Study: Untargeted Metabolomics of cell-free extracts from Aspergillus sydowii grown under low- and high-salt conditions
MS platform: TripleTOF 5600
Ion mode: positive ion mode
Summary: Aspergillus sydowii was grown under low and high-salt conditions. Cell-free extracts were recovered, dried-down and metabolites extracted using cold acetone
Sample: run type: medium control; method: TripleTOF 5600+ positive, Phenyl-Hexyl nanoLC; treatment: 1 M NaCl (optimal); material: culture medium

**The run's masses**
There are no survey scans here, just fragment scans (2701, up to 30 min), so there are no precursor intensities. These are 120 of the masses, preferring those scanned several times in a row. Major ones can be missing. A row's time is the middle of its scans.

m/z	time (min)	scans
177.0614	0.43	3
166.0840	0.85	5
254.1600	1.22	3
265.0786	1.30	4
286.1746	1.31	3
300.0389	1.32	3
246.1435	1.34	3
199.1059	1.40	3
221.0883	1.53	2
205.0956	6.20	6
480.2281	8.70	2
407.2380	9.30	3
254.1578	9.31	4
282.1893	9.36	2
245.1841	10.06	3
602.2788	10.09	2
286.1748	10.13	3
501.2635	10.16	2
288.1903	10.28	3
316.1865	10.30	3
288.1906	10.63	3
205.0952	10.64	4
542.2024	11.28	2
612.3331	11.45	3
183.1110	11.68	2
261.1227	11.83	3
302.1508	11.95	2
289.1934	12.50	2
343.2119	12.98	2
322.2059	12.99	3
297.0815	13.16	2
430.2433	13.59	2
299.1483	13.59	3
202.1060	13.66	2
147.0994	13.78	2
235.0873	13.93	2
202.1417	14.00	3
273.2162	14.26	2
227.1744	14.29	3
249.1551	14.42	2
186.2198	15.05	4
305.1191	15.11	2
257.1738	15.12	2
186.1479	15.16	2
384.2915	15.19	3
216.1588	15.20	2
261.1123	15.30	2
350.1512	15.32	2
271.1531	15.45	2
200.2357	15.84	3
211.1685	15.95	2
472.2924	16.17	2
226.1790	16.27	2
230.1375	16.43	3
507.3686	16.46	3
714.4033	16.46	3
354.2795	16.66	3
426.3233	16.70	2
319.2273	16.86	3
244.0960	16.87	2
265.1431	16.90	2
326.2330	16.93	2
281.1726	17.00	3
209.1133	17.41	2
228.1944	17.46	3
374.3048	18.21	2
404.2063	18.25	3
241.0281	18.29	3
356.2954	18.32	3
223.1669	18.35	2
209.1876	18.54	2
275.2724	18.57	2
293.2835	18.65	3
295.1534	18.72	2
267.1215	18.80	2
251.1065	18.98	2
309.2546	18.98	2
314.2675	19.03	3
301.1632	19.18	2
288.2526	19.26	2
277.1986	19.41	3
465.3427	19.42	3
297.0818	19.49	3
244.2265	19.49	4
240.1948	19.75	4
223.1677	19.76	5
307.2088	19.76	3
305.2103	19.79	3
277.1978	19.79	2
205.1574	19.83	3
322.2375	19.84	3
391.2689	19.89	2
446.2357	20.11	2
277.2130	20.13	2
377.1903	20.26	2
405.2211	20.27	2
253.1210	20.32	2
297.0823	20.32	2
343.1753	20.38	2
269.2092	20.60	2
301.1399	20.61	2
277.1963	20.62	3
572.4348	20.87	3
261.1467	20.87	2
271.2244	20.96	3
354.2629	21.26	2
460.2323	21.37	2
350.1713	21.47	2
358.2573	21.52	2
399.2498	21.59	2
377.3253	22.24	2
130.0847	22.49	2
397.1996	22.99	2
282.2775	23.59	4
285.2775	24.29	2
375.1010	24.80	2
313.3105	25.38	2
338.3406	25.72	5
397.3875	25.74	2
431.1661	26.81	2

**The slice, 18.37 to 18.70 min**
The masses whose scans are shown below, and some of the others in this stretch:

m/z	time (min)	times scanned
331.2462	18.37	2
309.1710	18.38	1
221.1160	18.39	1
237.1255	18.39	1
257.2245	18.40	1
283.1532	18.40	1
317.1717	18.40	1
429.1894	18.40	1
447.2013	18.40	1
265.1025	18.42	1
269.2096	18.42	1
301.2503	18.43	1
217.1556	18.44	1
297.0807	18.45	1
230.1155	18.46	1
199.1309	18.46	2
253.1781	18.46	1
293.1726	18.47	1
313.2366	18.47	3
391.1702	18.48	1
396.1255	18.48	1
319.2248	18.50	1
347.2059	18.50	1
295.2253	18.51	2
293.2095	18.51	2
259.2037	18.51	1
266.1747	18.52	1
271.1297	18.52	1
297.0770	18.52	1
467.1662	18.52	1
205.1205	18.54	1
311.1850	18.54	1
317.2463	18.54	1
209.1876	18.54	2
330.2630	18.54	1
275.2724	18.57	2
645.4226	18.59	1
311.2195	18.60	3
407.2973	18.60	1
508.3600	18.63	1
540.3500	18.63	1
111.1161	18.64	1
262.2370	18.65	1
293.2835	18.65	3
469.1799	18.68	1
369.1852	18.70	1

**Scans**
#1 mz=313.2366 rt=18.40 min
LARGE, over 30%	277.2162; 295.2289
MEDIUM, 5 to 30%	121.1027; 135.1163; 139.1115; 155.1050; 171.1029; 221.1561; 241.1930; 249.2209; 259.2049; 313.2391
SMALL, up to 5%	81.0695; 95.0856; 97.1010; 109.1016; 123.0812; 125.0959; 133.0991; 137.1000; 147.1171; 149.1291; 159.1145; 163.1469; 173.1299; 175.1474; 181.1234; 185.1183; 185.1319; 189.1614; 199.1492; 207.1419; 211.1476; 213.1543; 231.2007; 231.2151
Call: Composition C18H33O4+; not identified further. Another ion of the same compound would help confirm this. Confidence 0.94.
Annotated peaks: 109.1016 = C8H13+; 121.1027 = C9H13+ (loss of C9H20O4); 125.0959 = C8H13O+ (loss of C10H20O3); 135.1163 = C10H15+ (loss of C8H18O4); 139.1115 = C9H15O+ (loss of C9H18O3); 171.1029 = C9H15O3+ (loss of C9H18O); 181.1234 = C11H17O2+ (loss of C7H16O2); 249.2209 = C17H29O+ (loss of CH2O2 + H2O); 259.2049 = C18H27O+ (loss of 3 H2O); 277.2162 = C18H29O2+ (loss of 2 H2O); 295.2289 = C18H31O3+ (loss of H2O); 313.2391 = C18H33O4+ precursor

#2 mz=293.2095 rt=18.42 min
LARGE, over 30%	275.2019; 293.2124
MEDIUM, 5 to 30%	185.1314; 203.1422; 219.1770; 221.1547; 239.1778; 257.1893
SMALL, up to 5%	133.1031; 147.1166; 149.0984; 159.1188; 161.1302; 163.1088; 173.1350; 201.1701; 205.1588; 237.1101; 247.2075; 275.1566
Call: C18H29O3+; most likely C18H28O3 as [M+H]+. No structure assigned. Confidence 0.79.
Annotated peaks: 159.1188 = C12H15+ (loss of C6H14O3); 203.1422 = C14H19O+ (loss of C4H10O2); 205.1588 = C14H21O+ (loss of C4H8O2); 219.1770 = C15H23O+ (loss of C3H6O2); 221.1547 = C14H21O2+ (loss of C4H8O); 239.1778 = C18H23+ (loss of 3 H2O); 247.2075 = C17H27O+ (loss of CH2O2); 257.1893 = C18H25O+ (loss of 2 H2O); 275.2019 = C18H27O2+ (loss of H2O); 293.2124 = C18H29O3+ precursor

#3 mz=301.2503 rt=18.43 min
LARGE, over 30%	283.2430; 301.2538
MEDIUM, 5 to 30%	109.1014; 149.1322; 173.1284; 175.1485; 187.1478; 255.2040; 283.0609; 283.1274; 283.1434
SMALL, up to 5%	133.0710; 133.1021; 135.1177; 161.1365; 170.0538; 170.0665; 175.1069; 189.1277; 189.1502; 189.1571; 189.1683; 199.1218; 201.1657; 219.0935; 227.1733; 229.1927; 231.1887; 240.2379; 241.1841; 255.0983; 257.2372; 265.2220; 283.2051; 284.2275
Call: C21H33O+; most likely C21H32O as [M+H]+. No structure assigned. A better scan would help confirm this. Confidence 0.73.
Annotated peaks: 109.1014 = C8H13+ (loss of C13H20O); 135.1177 = C10H15+ (loss of C11H18O); 149.1322 = C11H17+ (loss of C10H16O); 175.1485 = C13H19+ (loss of C8H14O); 187.1478 = C14H19+ (loss of C7H14O); 189.1277 = C13H17O+ (loss of C8H16); 201.1657 = C15H21+ (loss of C6H12O); 283.2430 = C21H31+ (loss of H2O); 301.2538 = C21H33O+ precursor
Possible structures (probability): 5alpha-Pregn-2-en-20-one, CC(=O)C1CCC2C3CCC4CC=CCC4(C)C3CCC12C as [M+H]+: 11%; CC1(C)CCCC2(C)C1=CCC1C3CCC(=O)C3(C)CCC12 as [M+H]+: 8%; 3alpha-hydroxy-5alpha-pregnan-20-one, CC(=O)C1CCC2C3CCC4CC(O)CCC4(C)C3CCC12C as [M+H-H2O]+: 5%; something else: 76%

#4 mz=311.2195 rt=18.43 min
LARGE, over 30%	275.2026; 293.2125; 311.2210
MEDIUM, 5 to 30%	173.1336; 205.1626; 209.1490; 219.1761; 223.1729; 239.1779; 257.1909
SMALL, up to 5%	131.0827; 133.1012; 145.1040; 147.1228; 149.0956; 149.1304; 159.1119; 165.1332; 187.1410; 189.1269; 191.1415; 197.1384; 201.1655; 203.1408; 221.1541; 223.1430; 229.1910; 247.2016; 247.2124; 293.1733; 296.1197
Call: C18H31O4+; most likely C18H30O4 as [M+H]+. No structure assigned. Confidence 0.81.
Annotated peaks: 201.1655 = C15H21+; 219.1761 = C15H23O+ (loss of C3H8O3); 221.1541 = C14H21O2+ (loss of C4H10O2); 223.1729 = C14H23O2+ (loss of C4H8O2); 239.1779 = C18H23+; 257.1909 = C18H25O+ (loss of 3 H2O); 275.2026 = C18H27O2+ (loss of 2 H2O); 293.2125 = C18H29O3+ (loss of H2O); 311.2210 = C18H31O4+ precursor

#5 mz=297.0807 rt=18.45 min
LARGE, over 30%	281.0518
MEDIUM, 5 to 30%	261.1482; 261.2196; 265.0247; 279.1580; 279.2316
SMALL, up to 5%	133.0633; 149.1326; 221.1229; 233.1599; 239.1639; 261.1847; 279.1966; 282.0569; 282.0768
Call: Reads as siloxane background ion. Confidence 0.95.

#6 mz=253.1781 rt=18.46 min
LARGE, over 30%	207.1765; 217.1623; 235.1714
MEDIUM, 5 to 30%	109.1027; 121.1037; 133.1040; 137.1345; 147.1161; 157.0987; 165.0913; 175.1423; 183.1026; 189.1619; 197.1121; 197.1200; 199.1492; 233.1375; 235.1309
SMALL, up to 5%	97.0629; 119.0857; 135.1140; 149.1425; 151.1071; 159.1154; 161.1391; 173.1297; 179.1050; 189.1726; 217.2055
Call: Tentative composition C15H25O3+. A better scan would help confirm this. Confidence 0.84.
Annotated peaks: 109.1027 = C8H13+ (loss of C7H12O3); 121.1037 = C9H13+ (loss of C6H12O3); 137.1345 = C10H17+ (loss of C5H8O3); 147.1161 = C11H15+ (loss of C4H10O3); 165.0913 = C10H13O2+ (loss of C5H12O); 183.1026 = C10H15O3+ (loss of C5H10); 197.1200 = C11H17O3+ (loss of C4H8); 199.1492 = C15H19+ (loss of 3 H2O); 207.1765 = C14H23O+ (loss of CH2O2); 217.1623 = C15H21O+ (loss of 2 H2O); 235.1714 = C15H23O2+ (loss of H2O)

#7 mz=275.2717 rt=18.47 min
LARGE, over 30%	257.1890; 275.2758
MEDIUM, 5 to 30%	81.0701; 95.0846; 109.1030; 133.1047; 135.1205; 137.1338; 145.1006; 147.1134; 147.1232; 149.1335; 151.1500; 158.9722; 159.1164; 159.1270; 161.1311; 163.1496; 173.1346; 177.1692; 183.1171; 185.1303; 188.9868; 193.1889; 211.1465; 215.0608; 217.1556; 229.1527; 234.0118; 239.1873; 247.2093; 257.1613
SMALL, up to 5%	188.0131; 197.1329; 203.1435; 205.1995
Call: Tentative composition C20H35+. A better scan would help confirm this.

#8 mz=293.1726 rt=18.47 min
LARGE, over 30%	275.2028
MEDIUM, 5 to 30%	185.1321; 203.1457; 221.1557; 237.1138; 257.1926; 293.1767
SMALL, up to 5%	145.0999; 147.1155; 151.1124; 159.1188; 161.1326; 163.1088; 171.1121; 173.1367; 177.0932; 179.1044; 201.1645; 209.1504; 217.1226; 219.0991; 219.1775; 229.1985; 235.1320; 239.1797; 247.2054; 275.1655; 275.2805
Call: Tentative composition C17H25O4+. A better scan would help confirm this. Some main peaks are unassigned, so the spectrum may be mixed.

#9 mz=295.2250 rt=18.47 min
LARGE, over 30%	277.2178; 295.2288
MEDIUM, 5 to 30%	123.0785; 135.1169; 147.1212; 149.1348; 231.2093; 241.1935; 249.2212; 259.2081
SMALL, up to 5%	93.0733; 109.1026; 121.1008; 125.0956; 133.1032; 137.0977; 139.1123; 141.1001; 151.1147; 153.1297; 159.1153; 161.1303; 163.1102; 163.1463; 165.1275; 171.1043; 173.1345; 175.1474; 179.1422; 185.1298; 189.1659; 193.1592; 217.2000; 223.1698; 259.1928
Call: C18H31O3+; most likely C18H30O3 as [M+H]+. No structure assigned. Confidence 0.79.
Annotated peaks: 133.1032 = C10H13+ (loss of C8H18O3); 135.1169 = C10H15+ (loss of C8H16O3); 139.1123 = C9H15O+ (loss of C9H16O2); 149.1348 = C11H17+ (loss of C7H14O3); 175.1474 = C13H19+ (loss of C5H12O3); 231.2093 = C17H27+ (loss of CH2O2 + H2O); 241.1935 = C18H25+ (loss of 3 H2O); 249.2212 = C17H29O+ (loss of CH2O2); 259.2081 = C18H27O+ (loss of 2 H2O); 277.2178 = C18H29O2+ (loss of H2O); 295.2288 = C18H31O3+ precursor

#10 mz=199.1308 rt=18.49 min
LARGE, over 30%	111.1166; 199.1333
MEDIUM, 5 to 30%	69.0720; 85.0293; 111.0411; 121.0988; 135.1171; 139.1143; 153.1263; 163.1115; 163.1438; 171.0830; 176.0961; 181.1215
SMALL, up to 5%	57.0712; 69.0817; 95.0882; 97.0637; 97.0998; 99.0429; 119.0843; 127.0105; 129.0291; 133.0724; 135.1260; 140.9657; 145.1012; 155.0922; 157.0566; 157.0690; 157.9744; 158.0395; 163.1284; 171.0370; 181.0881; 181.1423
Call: Composition C11H19O3+; not identified further. Confidence 0.93.
Annotated peaks: 57.0712 = C4H9+ (loss of C7H10O3); 69.0720 = C5H9+ (loss of C6H10O3); 85.0293 = C4H5O2+ (loss of C7H14O); 97.0637 = C6H9O+ (loss of C5H10O2); 97.0998 = C7H13+ (loss of C4H6O3); 99.0429 = C5H7O2+ (loss of C6H12O); 111.1166 = C8H15+ (loss of C3H4O3); 119.0843 = C9H11+; 135.1171 = C10H15+ (loss of CH2O2 + H2O); 139.1143 = C9H15O+ (loss of C2H4O2); 153.1263 = C10H17O+ (loss of CH2O2); 163.1115 = C11H15O+ (loss of 2 H2O); 181.1215 = C11H17O2+ (loss of H2O); 199.1333 = C11H19O3+ precursor

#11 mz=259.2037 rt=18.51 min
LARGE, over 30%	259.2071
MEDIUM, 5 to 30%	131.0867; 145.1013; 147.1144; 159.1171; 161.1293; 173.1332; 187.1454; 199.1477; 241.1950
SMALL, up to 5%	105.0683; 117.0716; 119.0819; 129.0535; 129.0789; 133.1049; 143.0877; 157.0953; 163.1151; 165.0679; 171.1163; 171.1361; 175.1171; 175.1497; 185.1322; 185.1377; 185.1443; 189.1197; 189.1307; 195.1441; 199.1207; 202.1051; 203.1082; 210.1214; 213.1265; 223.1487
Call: Composition C18H27O+; not identified further. Confidence 0.98.
Annotated peaks: 117.0716 = C9H9+ (loss of C9H18O); 131.0867 = C10H11+ (loss of C8H16O); 145.1013 = C11H13+ (loss of C7H14O); 159.1171 = C12H15+ (loss of C6H12O); 171.1163 = C13H15+ (loss of C5H12O); 173.1332 = C13H17+ (loss of C5H10O); 175.1497 = C13H19+ (loss of C5H8O); 185.1322 = C14H17+ (loss of C4H10O); 199.1477 = C15H19+ (loss of C3H8O); 241.1950 = C18H25+ (loss of H2O); 259.2071 = C18H27O+ precursor

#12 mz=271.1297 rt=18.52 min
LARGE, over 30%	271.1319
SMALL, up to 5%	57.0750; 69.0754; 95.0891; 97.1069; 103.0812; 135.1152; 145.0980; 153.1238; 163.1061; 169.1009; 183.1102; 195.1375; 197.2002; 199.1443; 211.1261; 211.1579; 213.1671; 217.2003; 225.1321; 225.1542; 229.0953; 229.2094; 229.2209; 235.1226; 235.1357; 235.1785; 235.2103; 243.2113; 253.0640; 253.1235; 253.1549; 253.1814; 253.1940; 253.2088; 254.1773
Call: Tentative composition C15H20NaO3+. Another ion of the same compound would help confirm this.

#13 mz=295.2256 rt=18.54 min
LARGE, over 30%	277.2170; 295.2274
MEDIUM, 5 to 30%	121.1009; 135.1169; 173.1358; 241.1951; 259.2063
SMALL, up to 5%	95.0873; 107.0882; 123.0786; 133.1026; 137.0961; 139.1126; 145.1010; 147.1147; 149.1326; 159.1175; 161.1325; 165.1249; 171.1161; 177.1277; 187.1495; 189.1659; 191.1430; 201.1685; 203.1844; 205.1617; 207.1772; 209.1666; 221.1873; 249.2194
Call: Composition C18H31O3+; not identified further. Confidence 0.99.
Annotated peaks: 121.1009 = C9H13+ (loss of C9H18O3); 135.1169 = C10H15+ (loss of C8H16O3); 149.1326 = C11H17+ (loss of C7H14O3); 161.1325 = C12H17+ (loss of C6H14O3); 241.1951 = C18H25+ (loss of 3 H2O); 259.2063 = C18H27O+ (loss of 2 H2O); 277.2170 = C18H29O2+ (loss of H2O); 295.2274 = C18H31O3+ precursor

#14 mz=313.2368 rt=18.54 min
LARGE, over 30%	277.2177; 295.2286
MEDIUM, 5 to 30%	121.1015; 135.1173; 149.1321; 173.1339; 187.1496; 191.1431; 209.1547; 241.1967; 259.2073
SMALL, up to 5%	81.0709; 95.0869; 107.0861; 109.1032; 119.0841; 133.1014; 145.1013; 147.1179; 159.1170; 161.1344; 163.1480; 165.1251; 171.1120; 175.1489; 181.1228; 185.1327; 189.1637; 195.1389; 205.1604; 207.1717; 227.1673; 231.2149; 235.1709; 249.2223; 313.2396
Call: Tentative composition C18H33O4+. A better scan would help confirm this. Confidence 0.72.
Annotated peaks: 95.0869 = C7H11+; 121.1015 = C9H13+ (loss of C9H20O4); 135.1173 = C10H15+ (loss of C8H18O4); 147.1179 = C11H15+; 149.1321 = C11H17+ (loss of C7H16O4); 209.1547 = C13H21O2+ (loss of C5H12O2); 241.1967 = C18H25+; 259.2073 = C18H27O+ (loss of 3 H2O); 277.2177 = C18H29O2+ (loss of 2 H2O); 295.2286 = C18H31O3+ (loss of H2O); 313.2396 = C18H33O4+ precursor

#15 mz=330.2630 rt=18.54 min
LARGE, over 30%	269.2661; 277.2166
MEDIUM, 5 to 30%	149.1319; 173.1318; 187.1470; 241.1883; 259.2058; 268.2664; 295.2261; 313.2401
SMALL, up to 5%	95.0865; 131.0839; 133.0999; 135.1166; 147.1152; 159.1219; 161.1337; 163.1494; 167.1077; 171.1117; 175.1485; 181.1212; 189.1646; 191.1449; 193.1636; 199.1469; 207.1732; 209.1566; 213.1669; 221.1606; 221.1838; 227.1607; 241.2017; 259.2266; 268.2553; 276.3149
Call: C18H36NO4+; most likely C18H32O4 as [M+NH4]+. No structure assigned. Confidence 0.90.
Annotated peaks: 135.1166 = C10H15+; 149.1319 = C11H17+; 173.1318 = C13H17+; 259.2058 = C18H27O+; 268.2664 = C17H34NO+ (loss of CH2O3); 277.2166 = C18H29O2+ (loss of 2 H2O + NH3); 295.2261 = C18H31O3+ (loss of H2O + NH3); 313.2401 = C18H33O4+ (loss of NH3)

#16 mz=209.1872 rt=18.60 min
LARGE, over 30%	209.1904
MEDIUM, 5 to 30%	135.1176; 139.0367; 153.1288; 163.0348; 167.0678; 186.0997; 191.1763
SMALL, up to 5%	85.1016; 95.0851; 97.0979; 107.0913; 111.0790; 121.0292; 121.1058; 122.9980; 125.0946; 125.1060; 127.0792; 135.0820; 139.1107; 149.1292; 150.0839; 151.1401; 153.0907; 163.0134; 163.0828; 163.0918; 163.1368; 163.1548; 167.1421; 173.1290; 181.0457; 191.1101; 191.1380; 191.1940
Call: Tentative composition C14H25O+. A better scan would help confirm this.

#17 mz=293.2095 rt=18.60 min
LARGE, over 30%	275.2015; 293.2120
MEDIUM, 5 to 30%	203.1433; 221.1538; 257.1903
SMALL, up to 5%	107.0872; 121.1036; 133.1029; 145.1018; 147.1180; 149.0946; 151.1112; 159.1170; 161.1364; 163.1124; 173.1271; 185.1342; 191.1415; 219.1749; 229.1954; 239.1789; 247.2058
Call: Composition C18H29O3+; not identified further. Confidence 0.99.
Annotated peaks: 151.1112 = C10H15O+ (loss of C8H14O2); 203.1433 = C14H19O+ (loss of C4H10O2); 219.1749 = C15H23O+ (loss of C3H6O2); 221.1538 = C14H21O2+ (loss of C4H8O); 239.1789 = C18H23+ (loss of 3 H2O); 247.2058 = C17H27O+ (loss of CH2O2); 257.1903 = C18H25O+ (loss of 2 H2O); 275.2015 = C18H27O2+ (loss of H2O); 293.2120 = C18H29O3+ precursor

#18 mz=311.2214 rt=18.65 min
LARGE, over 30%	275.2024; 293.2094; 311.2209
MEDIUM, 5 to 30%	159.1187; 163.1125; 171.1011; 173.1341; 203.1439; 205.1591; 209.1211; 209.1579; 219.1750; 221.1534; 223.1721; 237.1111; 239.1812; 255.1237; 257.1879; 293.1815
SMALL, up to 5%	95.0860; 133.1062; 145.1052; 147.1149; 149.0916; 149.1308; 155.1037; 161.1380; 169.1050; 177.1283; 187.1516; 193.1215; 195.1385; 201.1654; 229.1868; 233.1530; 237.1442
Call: C18H31O4+; most likely C18H30O4 as [M+H]+. No structure assigned. Confidence 0.83.
Annotated peaks: 95.0860 = C7H11+; 159.1187 = C12H15+; 163.1125 = C11H15O+ (loss of C7H16O3); 171.1011 = C9H15O3+ (loss of C9H16O); 205.1591 = C14H21O+ (loss of C4H10O3); 219.1750 = C15H23O+ (loss of C3H8O3); 221.1534 = C14H21O2+ (loss of C4H10O2); 223.1721 = C14H23O2+ (loss of C4H8O2); 239.1812 = C18H23+; 275.2024 = C18H27O2+ (loss of 2 H2O); 293.2094 = C18H29O3+ (loss of H2O); 311.2209 = C18H31O4+ precursor

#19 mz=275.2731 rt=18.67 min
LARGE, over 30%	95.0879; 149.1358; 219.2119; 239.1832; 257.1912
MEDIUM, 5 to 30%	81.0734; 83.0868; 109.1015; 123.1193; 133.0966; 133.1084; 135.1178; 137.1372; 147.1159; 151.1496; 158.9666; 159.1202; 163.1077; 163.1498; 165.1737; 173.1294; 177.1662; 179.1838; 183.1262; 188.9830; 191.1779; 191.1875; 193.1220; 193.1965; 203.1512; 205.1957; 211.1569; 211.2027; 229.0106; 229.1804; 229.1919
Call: Tentative composition C20H35+.

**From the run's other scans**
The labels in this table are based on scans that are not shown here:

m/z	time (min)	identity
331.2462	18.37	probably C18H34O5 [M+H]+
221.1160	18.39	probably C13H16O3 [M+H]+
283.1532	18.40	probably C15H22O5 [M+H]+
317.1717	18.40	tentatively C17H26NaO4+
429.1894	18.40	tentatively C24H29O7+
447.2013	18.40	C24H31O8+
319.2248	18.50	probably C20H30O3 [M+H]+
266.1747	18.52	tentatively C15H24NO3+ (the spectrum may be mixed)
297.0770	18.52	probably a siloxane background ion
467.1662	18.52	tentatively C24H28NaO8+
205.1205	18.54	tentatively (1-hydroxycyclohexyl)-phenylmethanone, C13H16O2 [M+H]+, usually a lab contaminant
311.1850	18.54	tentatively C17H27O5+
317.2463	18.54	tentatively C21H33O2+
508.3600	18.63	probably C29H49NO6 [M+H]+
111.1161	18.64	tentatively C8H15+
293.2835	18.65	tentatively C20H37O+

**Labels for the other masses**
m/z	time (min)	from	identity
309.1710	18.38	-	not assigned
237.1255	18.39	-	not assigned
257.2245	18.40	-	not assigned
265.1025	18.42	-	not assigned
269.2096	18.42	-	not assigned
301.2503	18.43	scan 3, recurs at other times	probably C21H32O [M+H]+ (perhaps background, or a peak's tail)
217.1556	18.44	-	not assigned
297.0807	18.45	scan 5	probably a siloxane background ion
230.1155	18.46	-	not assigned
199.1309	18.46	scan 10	C11H19O3+
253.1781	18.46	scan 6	tentatively C15H25O3+
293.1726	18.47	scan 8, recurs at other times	tentatively C17H25O4+ (the spectrum may be mixed) (perhaps background, or a peak's tail)
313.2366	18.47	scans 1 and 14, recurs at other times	probably C18H33O4+ (perhaps background, or a peak's tail)
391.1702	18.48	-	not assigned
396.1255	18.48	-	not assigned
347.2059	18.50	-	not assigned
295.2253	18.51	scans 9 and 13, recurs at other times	probably C18H30O3 [M+H]+ (perhaps background, or a peak's tail)
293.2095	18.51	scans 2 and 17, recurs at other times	probably C18H28O3 [M+H]+ (perhaps background, or a peak's tail)
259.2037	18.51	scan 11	C18H27O+
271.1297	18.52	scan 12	tentatively C15H20NaO3+
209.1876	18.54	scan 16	tentatively C14H25O+
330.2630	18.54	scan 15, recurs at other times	probably C18H32O4 [M+NH4]+ (perhaps background, or a peak's tail)
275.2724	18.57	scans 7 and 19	tentatively C20H35+
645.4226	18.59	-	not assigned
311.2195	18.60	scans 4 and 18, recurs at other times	probably C18H30O4 [M+H]+ (perhaps background, or a peak's tail)
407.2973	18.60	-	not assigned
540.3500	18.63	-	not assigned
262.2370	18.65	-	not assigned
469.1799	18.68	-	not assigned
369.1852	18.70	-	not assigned